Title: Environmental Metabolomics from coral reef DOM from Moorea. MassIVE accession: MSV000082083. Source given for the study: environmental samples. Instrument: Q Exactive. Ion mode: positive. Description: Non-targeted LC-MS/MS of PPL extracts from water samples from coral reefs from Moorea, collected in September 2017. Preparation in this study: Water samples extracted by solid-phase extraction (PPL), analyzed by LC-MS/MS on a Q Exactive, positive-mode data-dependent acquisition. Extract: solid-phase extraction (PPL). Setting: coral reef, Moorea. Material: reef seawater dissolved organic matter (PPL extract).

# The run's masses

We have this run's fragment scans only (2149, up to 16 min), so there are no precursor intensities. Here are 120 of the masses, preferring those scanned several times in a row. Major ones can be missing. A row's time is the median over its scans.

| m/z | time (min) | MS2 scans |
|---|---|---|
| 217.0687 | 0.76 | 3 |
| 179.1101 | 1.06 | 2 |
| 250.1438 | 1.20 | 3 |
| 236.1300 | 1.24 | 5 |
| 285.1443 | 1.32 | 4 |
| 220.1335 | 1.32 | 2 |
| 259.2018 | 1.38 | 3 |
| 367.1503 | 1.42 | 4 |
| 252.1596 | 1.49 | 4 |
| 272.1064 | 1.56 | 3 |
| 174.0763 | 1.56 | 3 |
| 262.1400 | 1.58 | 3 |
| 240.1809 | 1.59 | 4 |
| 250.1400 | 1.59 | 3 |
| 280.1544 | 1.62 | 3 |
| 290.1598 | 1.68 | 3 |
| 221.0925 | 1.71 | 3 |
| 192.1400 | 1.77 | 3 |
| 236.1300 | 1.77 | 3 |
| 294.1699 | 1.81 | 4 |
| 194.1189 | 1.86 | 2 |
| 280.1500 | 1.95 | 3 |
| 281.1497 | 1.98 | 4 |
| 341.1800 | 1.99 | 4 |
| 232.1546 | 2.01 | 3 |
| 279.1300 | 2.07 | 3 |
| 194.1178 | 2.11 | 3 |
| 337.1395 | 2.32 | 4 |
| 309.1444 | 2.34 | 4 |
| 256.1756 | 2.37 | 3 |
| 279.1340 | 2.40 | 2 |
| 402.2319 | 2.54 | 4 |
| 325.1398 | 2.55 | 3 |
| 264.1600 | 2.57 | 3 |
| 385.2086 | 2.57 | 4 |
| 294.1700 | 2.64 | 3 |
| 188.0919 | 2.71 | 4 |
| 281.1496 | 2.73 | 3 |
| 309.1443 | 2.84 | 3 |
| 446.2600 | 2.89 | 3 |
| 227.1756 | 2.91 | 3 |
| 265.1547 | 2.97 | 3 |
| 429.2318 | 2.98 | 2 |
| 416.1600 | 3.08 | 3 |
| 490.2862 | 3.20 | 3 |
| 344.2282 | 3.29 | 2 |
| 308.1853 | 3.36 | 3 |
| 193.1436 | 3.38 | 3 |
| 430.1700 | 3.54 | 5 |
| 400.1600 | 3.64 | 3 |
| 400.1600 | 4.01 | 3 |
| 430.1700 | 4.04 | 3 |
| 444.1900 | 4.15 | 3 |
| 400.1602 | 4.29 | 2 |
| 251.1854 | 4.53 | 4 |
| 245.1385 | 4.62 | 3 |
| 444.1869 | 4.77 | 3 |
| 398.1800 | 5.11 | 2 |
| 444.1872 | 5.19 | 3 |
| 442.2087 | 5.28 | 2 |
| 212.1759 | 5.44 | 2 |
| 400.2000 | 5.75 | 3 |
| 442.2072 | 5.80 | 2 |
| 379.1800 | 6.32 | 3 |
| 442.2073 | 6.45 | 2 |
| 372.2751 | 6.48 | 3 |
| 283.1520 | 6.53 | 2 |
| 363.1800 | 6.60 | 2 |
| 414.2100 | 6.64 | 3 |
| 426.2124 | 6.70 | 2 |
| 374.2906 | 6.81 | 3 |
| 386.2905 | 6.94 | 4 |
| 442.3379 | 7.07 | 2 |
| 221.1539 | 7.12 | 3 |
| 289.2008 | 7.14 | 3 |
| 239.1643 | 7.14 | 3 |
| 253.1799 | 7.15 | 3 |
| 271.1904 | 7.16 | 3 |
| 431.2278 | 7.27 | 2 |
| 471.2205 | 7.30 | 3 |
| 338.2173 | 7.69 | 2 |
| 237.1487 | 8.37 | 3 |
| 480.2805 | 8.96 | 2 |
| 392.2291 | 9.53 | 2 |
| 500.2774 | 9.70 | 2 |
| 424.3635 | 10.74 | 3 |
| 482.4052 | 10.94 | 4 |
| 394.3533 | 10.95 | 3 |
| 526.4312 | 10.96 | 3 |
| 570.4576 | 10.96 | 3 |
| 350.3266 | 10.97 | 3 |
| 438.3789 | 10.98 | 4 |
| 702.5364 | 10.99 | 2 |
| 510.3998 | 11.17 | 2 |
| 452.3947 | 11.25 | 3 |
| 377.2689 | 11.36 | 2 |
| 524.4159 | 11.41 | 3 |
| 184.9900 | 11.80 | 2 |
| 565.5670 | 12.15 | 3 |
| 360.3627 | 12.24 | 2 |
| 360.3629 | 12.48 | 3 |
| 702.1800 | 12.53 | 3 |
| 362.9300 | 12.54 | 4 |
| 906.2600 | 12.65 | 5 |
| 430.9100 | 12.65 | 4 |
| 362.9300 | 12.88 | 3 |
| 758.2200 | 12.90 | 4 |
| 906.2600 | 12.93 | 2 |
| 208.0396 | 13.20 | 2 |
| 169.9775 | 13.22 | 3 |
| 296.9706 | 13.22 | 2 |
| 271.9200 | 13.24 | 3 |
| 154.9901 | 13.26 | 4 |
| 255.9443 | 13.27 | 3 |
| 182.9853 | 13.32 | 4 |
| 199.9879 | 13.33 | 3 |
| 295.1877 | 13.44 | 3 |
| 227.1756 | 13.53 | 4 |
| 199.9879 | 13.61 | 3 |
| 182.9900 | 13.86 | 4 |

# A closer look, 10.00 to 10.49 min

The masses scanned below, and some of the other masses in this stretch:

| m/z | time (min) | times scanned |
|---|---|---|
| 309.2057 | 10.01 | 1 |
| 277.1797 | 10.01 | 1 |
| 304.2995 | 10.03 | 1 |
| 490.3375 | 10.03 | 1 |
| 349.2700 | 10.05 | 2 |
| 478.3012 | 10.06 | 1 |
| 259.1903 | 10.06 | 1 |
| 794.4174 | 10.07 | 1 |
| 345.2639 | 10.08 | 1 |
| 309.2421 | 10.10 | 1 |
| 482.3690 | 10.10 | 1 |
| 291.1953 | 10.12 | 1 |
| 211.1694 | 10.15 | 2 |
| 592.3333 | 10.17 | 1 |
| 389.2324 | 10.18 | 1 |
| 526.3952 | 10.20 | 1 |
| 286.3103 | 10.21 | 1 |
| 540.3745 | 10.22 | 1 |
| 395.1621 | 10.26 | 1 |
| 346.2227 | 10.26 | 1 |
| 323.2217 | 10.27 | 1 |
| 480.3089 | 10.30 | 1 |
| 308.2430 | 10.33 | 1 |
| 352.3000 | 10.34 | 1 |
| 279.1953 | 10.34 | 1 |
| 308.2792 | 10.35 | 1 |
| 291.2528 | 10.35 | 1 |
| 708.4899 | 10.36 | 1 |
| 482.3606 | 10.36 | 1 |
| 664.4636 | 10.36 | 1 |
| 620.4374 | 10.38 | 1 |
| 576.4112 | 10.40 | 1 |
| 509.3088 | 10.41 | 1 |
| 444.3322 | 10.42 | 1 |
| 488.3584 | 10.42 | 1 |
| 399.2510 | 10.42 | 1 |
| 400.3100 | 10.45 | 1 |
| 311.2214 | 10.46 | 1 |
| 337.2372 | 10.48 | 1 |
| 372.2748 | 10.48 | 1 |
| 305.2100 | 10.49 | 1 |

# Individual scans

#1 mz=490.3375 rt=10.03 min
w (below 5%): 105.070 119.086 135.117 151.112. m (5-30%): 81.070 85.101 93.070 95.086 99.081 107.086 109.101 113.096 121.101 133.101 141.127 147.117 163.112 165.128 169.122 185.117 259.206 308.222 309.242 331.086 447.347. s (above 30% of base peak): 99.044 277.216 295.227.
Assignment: Fragments with one fitting formula: 169.122 C10H17O2+, 165.128 C11H17O+, 163.112 C11H15O+, 147.117 C11H15+, 141.127 C9H17O+, 133.101 C10H13+, 121.101 C9H13+, 113.096 C7H13O+, 109.101 C8H13+, 107.086 C8H11+, 99.081 C6H11O+, 99.044 C5H7O2+, 95.086 C7H11+, 93.070 C7H9+, 85.101 C6H13+, 81.070 C6H9+. Formula: undetermined. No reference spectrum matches.

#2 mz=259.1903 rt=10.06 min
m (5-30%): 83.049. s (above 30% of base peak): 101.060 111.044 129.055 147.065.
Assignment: Likely Mono(2-ethylhexyl) adipate, CCCCC(CC)COC(=O)CCCCC(=O)O or a close isomer (C14H26O4, [M+H]+). Likely class: Fatty Acyls.
Annotated peaks:
  83.049 = C5H7O+
  101.060 = C5H9O2+
  111.044 = C6H7O2+
  129.055 = C6H9O3+
  147.065 = C6H11O4+
Candidates for C14H26O4 [M+H]+, with the chance of each:
  Mono(2-ethylhexyl) adipate, CCCCC(CC)COC(=O)CCCCC(=O)O, p=20%
  Diisobutyl adipate, CC(C)COC(=O)CCCCC(=O)OCC(C)C, p=4%
  none of these, p=76%

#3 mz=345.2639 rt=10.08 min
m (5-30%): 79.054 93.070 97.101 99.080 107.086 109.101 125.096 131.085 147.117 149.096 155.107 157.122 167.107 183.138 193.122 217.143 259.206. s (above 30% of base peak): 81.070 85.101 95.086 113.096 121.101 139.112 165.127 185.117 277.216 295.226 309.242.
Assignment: Tentatively the lipid FA 18:1;O3 methyl ester (C19H36O5, [M+H]+).
Annotated peaks:
  79.054 = C6H7+
  81.070 = C6H9+
  85.101 = C6H13+
  93.070 = C7H9+
  95.086 = C7H11+
  97.101 = C7H13+
  99.080 = C6H11O+
  107.086 = C8H11+
  109.101 = C8H13+
  113.096 = C7H13O+
  121.101 = C9H13+
  125.096 = C8H13O+
  131.085 = C10H11+
  139.112 = C9H15O+
  147.117 = C11H15+
  149.096 = C10H13O+
  155.107 = C9H15O2+
  157.122 = C9H17O2+
  165.127 = C11H17O+
  167.107 = C10H15O2+
  183.138 = C11H19O2+
  185.117 = C10H17O3+
  217.143 = C11H21O4+
  259.206 = C18H27O+
  277.216 = C18H29O2+
  295.226 = C18H31O3+
  309.242 = C19H33O3+ loss of 2 H2O

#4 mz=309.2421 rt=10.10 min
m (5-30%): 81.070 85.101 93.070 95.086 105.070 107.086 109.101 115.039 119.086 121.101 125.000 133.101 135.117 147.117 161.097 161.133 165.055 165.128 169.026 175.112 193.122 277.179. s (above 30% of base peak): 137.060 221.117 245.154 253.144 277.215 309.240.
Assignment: Appears at about the same time as scan 3, and together they fit one molecule, C19H36O5, as [M+H]+ there and [M+H-2H2O]+ here. Without that clue: Precursor loses CH4O to 277.215. Fragments with one fitting formula: 165.128 C11H17O+, 161.133 C12H17+, 147.117 C11H15+, 137.060 C8H9O2+, 135.117 C10H15+, 133.101 C10H13+, 121.101 C9H13+, 119.086 C9H11+, 115.039 C5H7O3+, 109.101 C8H13+, 107.086 C8H11+, 105.070 C8H9+, 95.086 C7H11+, 93.070 C7H9+, 85.101 C6H13+, 81.070 C6H9+. Formula: undetermined. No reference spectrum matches.

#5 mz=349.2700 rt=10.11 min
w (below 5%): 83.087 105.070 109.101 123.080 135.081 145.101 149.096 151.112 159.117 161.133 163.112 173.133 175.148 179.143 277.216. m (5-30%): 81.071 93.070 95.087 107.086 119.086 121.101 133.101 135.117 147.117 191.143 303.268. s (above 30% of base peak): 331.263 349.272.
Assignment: Fragments with one fitting formula: 147.117 C11H15+, 135.117 C10H15+, 133.101 C10H13+, 121.101 C9H13+, 119.086 C9H11+, 107.086 C8H11+, 93.070 C7H9+. Formula: undetermined. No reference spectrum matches.

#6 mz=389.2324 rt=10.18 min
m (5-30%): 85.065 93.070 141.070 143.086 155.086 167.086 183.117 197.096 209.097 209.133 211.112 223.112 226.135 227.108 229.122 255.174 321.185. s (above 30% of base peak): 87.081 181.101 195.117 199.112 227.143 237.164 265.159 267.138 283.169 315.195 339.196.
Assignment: Tentative composition C23H33O5+.
Annotated peaks:
  85.065 = C5H9O+
  87.081 = C5H11O+
  93.070 = C7H9+
  141.070 = C11H9+
  143.086 = C11H11+
  155.086 = C12H11+
  167.086 = C13H11+
  181.101 = C14H13+
  183.117 = C14H15+
  195.117 = C15H15+
  197.096 = C14H13O+
  199.112 = C14H15O+
  209.097 = C15H13O+
  209.133 = C16H17+
  211.112 = C15H15O+
  226.135 = C16H18O+•
  227.108 = C15H15O2+
  227.143 = C16H19O+
  229.122 = C15H17O2+
  237.164 = C18H21+
  255.174 = C18H23O+
  283.169 = C19H23O2+
  315.195 = C20H27O3+ loss of C3H6O2
  321.185 = C22H25O2+
  339.196 = C22H27O3+

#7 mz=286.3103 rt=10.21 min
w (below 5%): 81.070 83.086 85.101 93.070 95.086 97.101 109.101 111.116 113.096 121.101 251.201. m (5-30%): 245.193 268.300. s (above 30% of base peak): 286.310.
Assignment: Tentative composition C18H40NO+.
Annotated peaks:
  81.070 = C6H9+
  83.086 = C6H11+
  85.101 = C6H13+
  95.086 = C7H11+
  97.101 = C7H13+
  109.101 = C8H13+
  111.116 = C8H15+
  113.096 = C7H13O+
  268.300 = C18H38N+ loss of H2O
  286.310 = C18H40NO+ precursor

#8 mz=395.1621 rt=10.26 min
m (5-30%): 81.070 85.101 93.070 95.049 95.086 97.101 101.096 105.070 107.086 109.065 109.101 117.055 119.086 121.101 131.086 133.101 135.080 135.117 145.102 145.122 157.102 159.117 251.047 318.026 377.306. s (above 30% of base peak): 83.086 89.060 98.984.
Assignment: Likely formula C20H27O6P ([M+H]+, ion C20H28O6P+). This scan alone may not settle the call.
Annotated peaks:
  81.070 = C6H9+
  83.086 = C6H11+
  85.101 = C6H13+
  89.060 = C4H9O2+
  93.070 = C7H9+
  95.049 = C6H7O+
  95.086 = C7H11+
  97.101 = C7H13+
  98.984 = H4O4P+
  101.096 = C6H13O+
  105.070 = C8H9+
  107.086 = C8H11+
  109.065 = C7H9O+
  109.101 = C8H13+
  117.055 = C5H9O3+
  119.086 = C9H11+
  121.101 = C9H13+
  131.086 = C10H11+
  133.101 = C10H13+
  135.080 = C9H11O+
  135.117 = C10H15+
  145.102 = C11H13+
  145.122 = C8H17O2+
  157.102 = C12H13+
  159.117 = C12H15+
  251.047 = C12H12O4P+
Candidates for C20H27O6P [M+H]+, with the chance of each:
  CCCCOCCOCCOP(=O)(Oc1ccccc1)Oc1ccccc1 (in silico), p=16%
  none of these, p=84%

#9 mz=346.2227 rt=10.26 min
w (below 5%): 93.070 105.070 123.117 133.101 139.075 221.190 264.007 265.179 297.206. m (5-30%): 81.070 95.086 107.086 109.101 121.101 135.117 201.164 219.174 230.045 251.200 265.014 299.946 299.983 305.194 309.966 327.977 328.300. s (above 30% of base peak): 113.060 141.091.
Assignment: Tentative composition C17H32NO6+.
Annotated peaks:
  81.070 = C6H9+
  95.086 = C7H11+
  105.070 = C8H9+
  107.086 = C8H11+
  109.101 = C8H13+
  113.060 = C6H9O2+
  121.101 = C9H13+
  123.117 = C9H15+
  135.117 = C10H15+
  141.091 = C8H13O2+
  201.164 = C15H21+
  219.174 = C15H23O+
  251.200 = C16H27O2+ loss of CH5NO4
  265.179 = C16H25O3+

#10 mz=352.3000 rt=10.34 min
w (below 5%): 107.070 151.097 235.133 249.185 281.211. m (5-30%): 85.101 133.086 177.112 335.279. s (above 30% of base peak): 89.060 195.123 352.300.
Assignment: Tentative composition C25H38N+. Possibly formed in the source. Much of the strong signal is not assigned to this ion.

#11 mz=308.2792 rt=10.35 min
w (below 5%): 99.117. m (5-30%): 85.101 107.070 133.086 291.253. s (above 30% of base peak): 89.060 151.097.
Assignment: Tentatively 2-[2-(2-decoxyethoxy)ethoxy]ethanol, CCCCCCCCCCOCCOCCOCCO or a related isomer (C16H34O4, [M+NH4]+). Likely class: Organooxygen compounds.
Annotated peaks:
  85.101 = C6H13+
  107.070 = C4H11O3+
  151.097 = C6H15O4+
  291.253 = C16H35O4+ loss of NH3

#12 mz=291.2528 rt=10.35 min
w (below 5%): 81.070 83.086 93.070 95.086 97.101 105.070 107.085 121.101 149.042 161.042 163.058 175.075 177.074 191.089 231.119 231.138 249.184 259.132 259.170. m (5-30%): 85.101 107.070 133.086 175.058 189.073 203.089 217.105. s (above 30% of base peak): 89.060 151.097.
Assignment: Elutes with scan 11, and the two masses fit one molecule, C16H34O4, as [M+NH4]+ there and [M+H]+ here. Tentatively 2-[2-(2-decoxyethoxy)ethoxy]ethanol, CCCCCCCCCCOCCOCCOCCO or a related isomer (C16H34O4, [M+H]+). Likely class: Organooxygen compounds.
Annotated peaks:
  83.086 = C6H11+
  85.101 = C6H13+
  107.070 = C4H11O3+
  151.097 = C6H15O4+

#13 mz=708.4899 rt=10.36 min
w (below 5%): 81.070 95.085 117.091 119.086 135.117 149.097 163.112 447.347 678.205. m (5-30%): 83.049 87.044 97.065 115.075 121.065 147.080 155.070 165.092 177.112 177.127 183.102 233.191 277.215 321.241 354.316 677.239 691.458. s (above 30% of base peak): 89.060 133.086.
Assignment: Tentatively Octoxynol-11, CC(C)(C)CC(C)(C)c1ccc(OCCOCCOCCOCCOCCOCCOCCOCCOCCOCCOCCO)cc1 (C36H66O12, [M+NH4]+).
Annotated peaks:
  81.070 = C6H9+
  83.049 = C5H7O+
  87.044 = C4H7O2+
  89.060 = C4H9O2+
  95.085 = C7H11+
  97.065 = C6H9O+
  115.075 = C6H11O2+
  117.091 = C6H13O2+
  119.086 = C9H11+
  121.065 = C8H9O+
  133.086 = C6H13O3+
  135.117 = C10H15+
  147.080 = C10H11O+
  149.097 = C10H13O+
  155.070 = C8H11O3+
  163.112 = C11H15O+
  165.092 = C10H13O2+
  177.112 = C8H17O4+
  177.127 = C12H17O+
  183.102 = C10H15O3+
  233.191 = C16H25O+
  354.316 = C25H40N+
Candidates for C36H66O12 [M+NH4]+, with the chance of each:
  Octoxynol-11, CC(C)(C)CC(C)(C)c1ccc(OCCOCCOCCOCCOCCOCCOCCOCCOCCOCCOCCO)cc1, p=54%
  CCCCCCCCc1ccc(OCCOCCOCCOCCOCCOCCOCCOCCOCCOCCOCCO)cc1, p=8%
  none of these, p=38%

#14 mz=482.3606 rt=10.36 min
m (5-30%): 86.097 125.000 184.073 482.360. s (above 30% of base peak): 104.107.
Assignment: Probably LPC O-16:0, C24H52NO6P, as [M+H]+.
Annotated peaks:
  86.097 = C5H12N+
  104.107 = C5H14NO+
  125.000 = C2H6O4P+
  184.073 = C5H15NO4P+
  482.360 = C24H53NO6P+ precursor

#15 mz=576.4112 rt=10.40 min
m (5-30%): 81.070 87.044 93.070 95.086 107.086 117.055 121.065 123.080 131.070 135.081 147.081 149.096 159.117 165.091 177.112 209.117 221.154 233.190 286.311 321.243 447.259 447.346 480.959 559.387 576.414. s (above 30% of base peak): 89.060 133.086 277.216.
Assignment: Tentatively CCCCCCCCc1ccc(OCCOCCOCCOCCOCCOCCOCCOCCO)cc1 or a related isomer (C30H54O9, [M+NH4]+). Likely class: Benzene and substituted derivatives.
Annotated peaks:
  81.070 = C6H9+
  87.044 = C4H7O2+
  89.060 = C4H9O2+
  93.070 = C7H9+
  95.086 = C7H11+
  107.086 = C8H11+
  117.055 = C5H9O3+
  121.065 = C8H9O+
  123.080 = C8H11O+
  131.070 = C6H11O3+
  133.086 = C6H13O3+
  135.081 = C9H11O+
  147.081 = C10H11O+
  149.096 = C10H13O+
  159.117 = C12H15+
  165.091 = C10H13O2+
  177.112 = C8H17O4+
  209.117 = C12H17O3+
  221.154 = C14H21O2+
  233.190 = C16H25O+
  277.216 = C18H29O2+
  286.311 = C18H40NO+
  447.259 = C22H39O9+
  576.414 = C30H58NO9+ precursor

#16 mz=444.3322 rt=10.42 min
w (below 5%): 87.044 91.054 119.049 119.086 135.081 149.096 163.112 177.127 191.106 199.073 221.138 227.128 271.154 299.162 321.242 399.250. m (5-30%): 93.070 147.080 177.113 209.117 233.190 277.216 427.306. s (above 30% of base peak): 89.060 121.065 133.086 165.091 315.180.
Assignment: [M+NH4]+ of C24H42O6, probably CC(C)(C)CC(C)(C)c1ccc(OCCOCCOCCOCCOCCO)cc1.
Annotated peaks:
  93.070 = C7H9+
  121.065 = C8H9O+
  147.080 = C10H11O+
  165.091 = C10H13O2+
  209.117 = C12H17O3+
  227.128 = C12H19O4+
  233.190 = C16H25O+ from *CCOc1ccc(C(C)(C)CC(C)(C)C)cc1
  315.180 = C16H27O6+ from *c1ccc(OCCOCCOCCOCCOCCO)cc1
  427.306 = C24H43O6+ loss of NH3
Candidates for C24H42O6 [M+NH4]+, with the chance of each:
  CC(C)(C)CC(C)(C)c1ccc(OCCOCCOCCOCCOCCO)cc1, p=77%
  none of these, p=23%

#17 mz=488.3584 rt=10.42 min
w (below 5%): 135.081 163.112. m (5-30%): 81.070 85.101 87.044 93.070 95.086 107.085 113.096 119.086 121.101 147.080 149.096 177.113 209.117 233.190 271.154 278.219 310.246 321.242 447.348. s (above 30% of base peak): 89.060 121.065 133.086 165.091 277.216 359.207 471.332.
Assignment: [M+NH4]+ of C26H46O7, probably CC(C)(C)CC(C)(C)c1ccc(OCCOCCOCCOCCOCCOCCO)cc1. Likely class: Benzene and substituted derivatives.
Annotated peaks:
  81.070 = C6H9+
  85.101 = C6H13+
  87.044 = C4H7O2+
  93.070 = C7H9+
  95.086 = C7H11+
  107.085 = C8H11+
  113.096 = C7H13O+
  119.086 = C9H11+
  121.065 = C8H9O+
  121.101 = C9H13+
  135.081 = C9H11O+
  147.080 = C10H11O+
  149.096 = C10H13O+
  163.112 = C11H15O+
  165.091 = C10H13O2+
  209.117 = C12H17O3+
  233.190 = C16H25O+ from *CCOc1ccc(C(C)(C)CC(C)(C)C)cc1
  271.154 = C14H23O5+
  359.207 = C18H31O7+ from *c1ccc(OCCOCCOCCOCCOCCOCCO)cc1
  471.332 = C26H47O7+ loss of NH3
Candidates for C26H46O7 [M+NH4]+, with the chance of each:
  CC(C)(C)CC(C)(C)c1ccc(OCCOCCOCCOCCOCCOCCO)cc1, p=77%
  none of these, p=23%

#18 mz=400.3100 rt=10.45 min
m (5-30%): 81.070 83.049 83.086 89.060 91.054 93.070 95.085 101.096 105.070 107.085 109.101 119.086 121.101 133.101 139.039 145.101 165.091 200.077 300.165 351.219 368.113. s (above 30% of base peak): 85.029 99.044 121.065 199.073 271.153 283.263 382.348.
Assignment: Fragments with one fitting formula: 165.091 C10H13O2+, 145.101 C11H13+, 139.039 C7H7O3+, 133.101 C10H13+, 121.065 C8H9O+, 119.086 C9H11+, 109.101 C8H13+, 107.085 C8H11+, 105.070 C8H9+, 101.096 C6H13O+, 99.044 C5H7O2+, 95.085 C7H11+, 93.070 C7H9+, 91.054 C7H7+, 89.060 C4H9O2+, 85.029 C4H5O2+, 83.086 C6H11+, 83.049 C5H7O+, 81.070 C6H9+. Often a marker: 89.060 (polyethylene glycol unit); isomers are possible. Formula: undetermined. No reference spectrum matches.

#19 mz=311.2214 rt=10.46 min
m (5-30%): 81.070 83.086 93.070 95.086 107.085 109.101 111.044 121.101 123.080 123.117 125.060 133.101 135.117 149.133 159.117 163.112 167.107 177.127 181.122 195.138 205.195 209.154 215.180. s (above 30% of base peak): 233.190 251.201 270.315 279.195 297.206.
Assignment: Likely formula C18H30O4 ([M+H]+, ion C18H31O4+).
Annotated peaks:
  81.070 = C6H9+
  83.086 = C6H11+
  93.070 = C7H9+
  95.086 = C7H11+
  107.085 = C8H11+
  109.101 = C8H13+
  111.044 = C6H7O2+
  121.101 = C9H13+
  123.080 = C8H11O+
  123.117 = C9H15+
  125.060 = C7H9O2+
  133.101 = C10H13+
  135.117 = C10H15+
  149.133 = C11H17+
  159.117 = C12H15+
  163.112 = C11H15O+
  167.107 = C10H15O2+
  177.127 = C12H17O+
  181.122 = C11H17O2+
  195.138 = C12H19O2+
  205.195 = C15H25+
  209.154 = C13H21O2+
  215.180 = C16H23+
  233.190 = C16H25O+ loss of C2H6O3
  251.201 = C16H27O2+ loss of C2H4O2
  279.195 = C17H27O3+ loss of CH4O
  297.206 = C17H29O4+ loss of CH2

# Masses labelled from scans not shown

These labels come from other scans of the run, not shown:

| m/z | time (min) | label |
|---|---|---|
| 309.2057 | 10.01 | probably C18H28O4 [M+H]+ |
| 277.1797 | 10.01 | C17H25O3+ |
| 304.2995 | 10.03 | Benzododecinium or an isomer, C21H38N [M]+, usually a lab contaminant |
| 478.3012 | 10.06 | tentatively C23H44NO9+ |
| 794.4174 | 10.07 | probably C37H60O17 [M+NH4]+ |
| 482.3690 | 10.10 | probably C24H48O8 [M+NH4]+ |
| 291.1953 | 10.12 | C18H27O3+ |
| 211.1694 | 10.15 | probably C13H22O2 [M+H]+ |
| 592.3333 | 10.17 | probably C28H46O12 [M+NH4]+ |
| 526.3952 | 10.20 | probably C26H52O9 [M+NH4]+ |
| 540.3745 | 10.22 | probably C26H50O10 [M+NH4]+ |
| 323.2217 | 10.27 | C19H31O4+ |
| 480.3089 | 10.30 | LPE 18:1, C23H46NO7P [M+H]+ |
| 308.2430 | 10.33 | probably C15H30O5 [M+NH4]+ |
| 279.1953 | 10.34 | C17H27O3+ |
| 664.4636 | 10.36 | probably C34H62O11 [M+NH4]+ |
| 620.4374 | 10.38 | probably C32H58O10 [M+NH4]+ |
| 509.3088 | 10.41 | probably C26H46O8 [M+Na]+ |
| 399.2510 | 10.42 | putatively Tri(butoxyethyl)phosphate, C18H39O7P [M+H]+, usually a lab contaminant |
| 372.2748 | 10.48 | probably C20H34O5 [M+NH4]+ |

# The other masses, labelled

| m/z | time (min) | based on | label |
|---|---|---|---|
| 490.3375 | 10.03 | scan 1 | unassigned |
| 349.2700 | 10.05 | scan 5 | unassigned |
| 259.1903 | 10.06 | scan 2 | likely Mono(2-ethylhexyl) adipate or an isomer, C14H26O4 [M+H]+, usually a lab contaminant |
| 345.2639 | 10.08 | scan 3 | tentatively FA 18:1;O3 methyl ester, C19H36O5 [M+H]+ |
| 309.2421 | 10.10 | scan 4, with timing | probably [M+H-2H2O]+ of the molecule that gives 345.2639 (tentatively FA 18:1;O3 methyl ester) |
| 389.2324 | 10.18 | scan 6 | tentatively C23H33O5+ |
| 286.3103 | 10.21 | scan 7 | tentatively C18H40NO+ |
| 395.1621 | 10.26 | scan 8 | probably C20H27O6P [M+H]+ |
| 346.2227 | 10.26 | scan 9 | tentatively C17H32NO6+ |
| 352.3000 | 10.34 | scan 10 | tentatively C25H38N+ (the spectrum may be mixed) |
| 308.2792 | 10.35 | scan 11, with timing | probably [M+NH4]+ of the molecule that gives 291.2528 (tentatively 2-[2-(2-decoxyethoxy)ethoxy]ethanol or an isomer), usually a lab contaminant |
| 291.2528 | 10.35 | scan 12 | tentatively 2-[2-(2-decoxyethoxy)ethoxy]ethanol or an isomer, C16H34O4 [M+H]+, usually a lab contaminant |
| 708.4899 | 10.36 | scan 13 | tentatively Octoxynol-11, C36H66O12 [M+NH4]+, usually a lab contaminant |
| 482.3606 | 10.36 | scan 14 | likely LPC O-16:0, C24H52NO6P [M+H]+ |
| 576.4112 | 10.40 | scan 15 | tentatively CCCCCCCCc1ccc(OCCOCCOCCOCCOCCOCCOCCOCCO)cc1 or an isomer, C30H54O9 [M+NH4]+, usually a lab contaminant |
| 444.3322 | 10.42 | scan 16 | likely CC(C)(C)CC(C)(C)c1ccc(OCCOCCOCCOCCOCCO)cc1, C24H42O6 [M+NH4]+, usually a lab contaminant |
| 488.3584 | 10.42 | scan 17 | likely CC(C)(C)CC(C)(C)c1ccc(OCCOCCOCCOCCOCCOCCO)cc1, C26H46O7 [M+NH4]+, usually a lab contaminant |
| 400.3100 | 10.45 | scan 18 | unassigned |
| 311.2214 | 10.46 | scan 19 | probably C18H30O4 [M+H]+ |
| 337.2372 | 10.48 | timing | probably [M+H-H2O]+ of the molecule that gives 372.2748 (C20H34O5) |
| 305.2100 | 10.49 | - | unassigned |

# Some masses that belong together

- At 10.08 min, 2 masses probably come from one molecule, tentatively FA 18:1;O3 methyl ester (C19H36O5): 345.2639 [M+H]+ and 309.2421 [M+H-2H2O]+.
- At 10.35 min, 2 masses probably come from one molecule, tentatively 2-[2-(2-decoxyethoxy)ethoxy]ethanol or an isomer (C16H34O4), usually a lab contaminant: 291.2528 [M+H]+ and 308.2792 [M+NH4]+.
- At 10.48 min, 2 masses probably come from one molecule, C20H34O5: 372.2748 [M+NH4]+ and 337.2372 [M+H-H2O]+.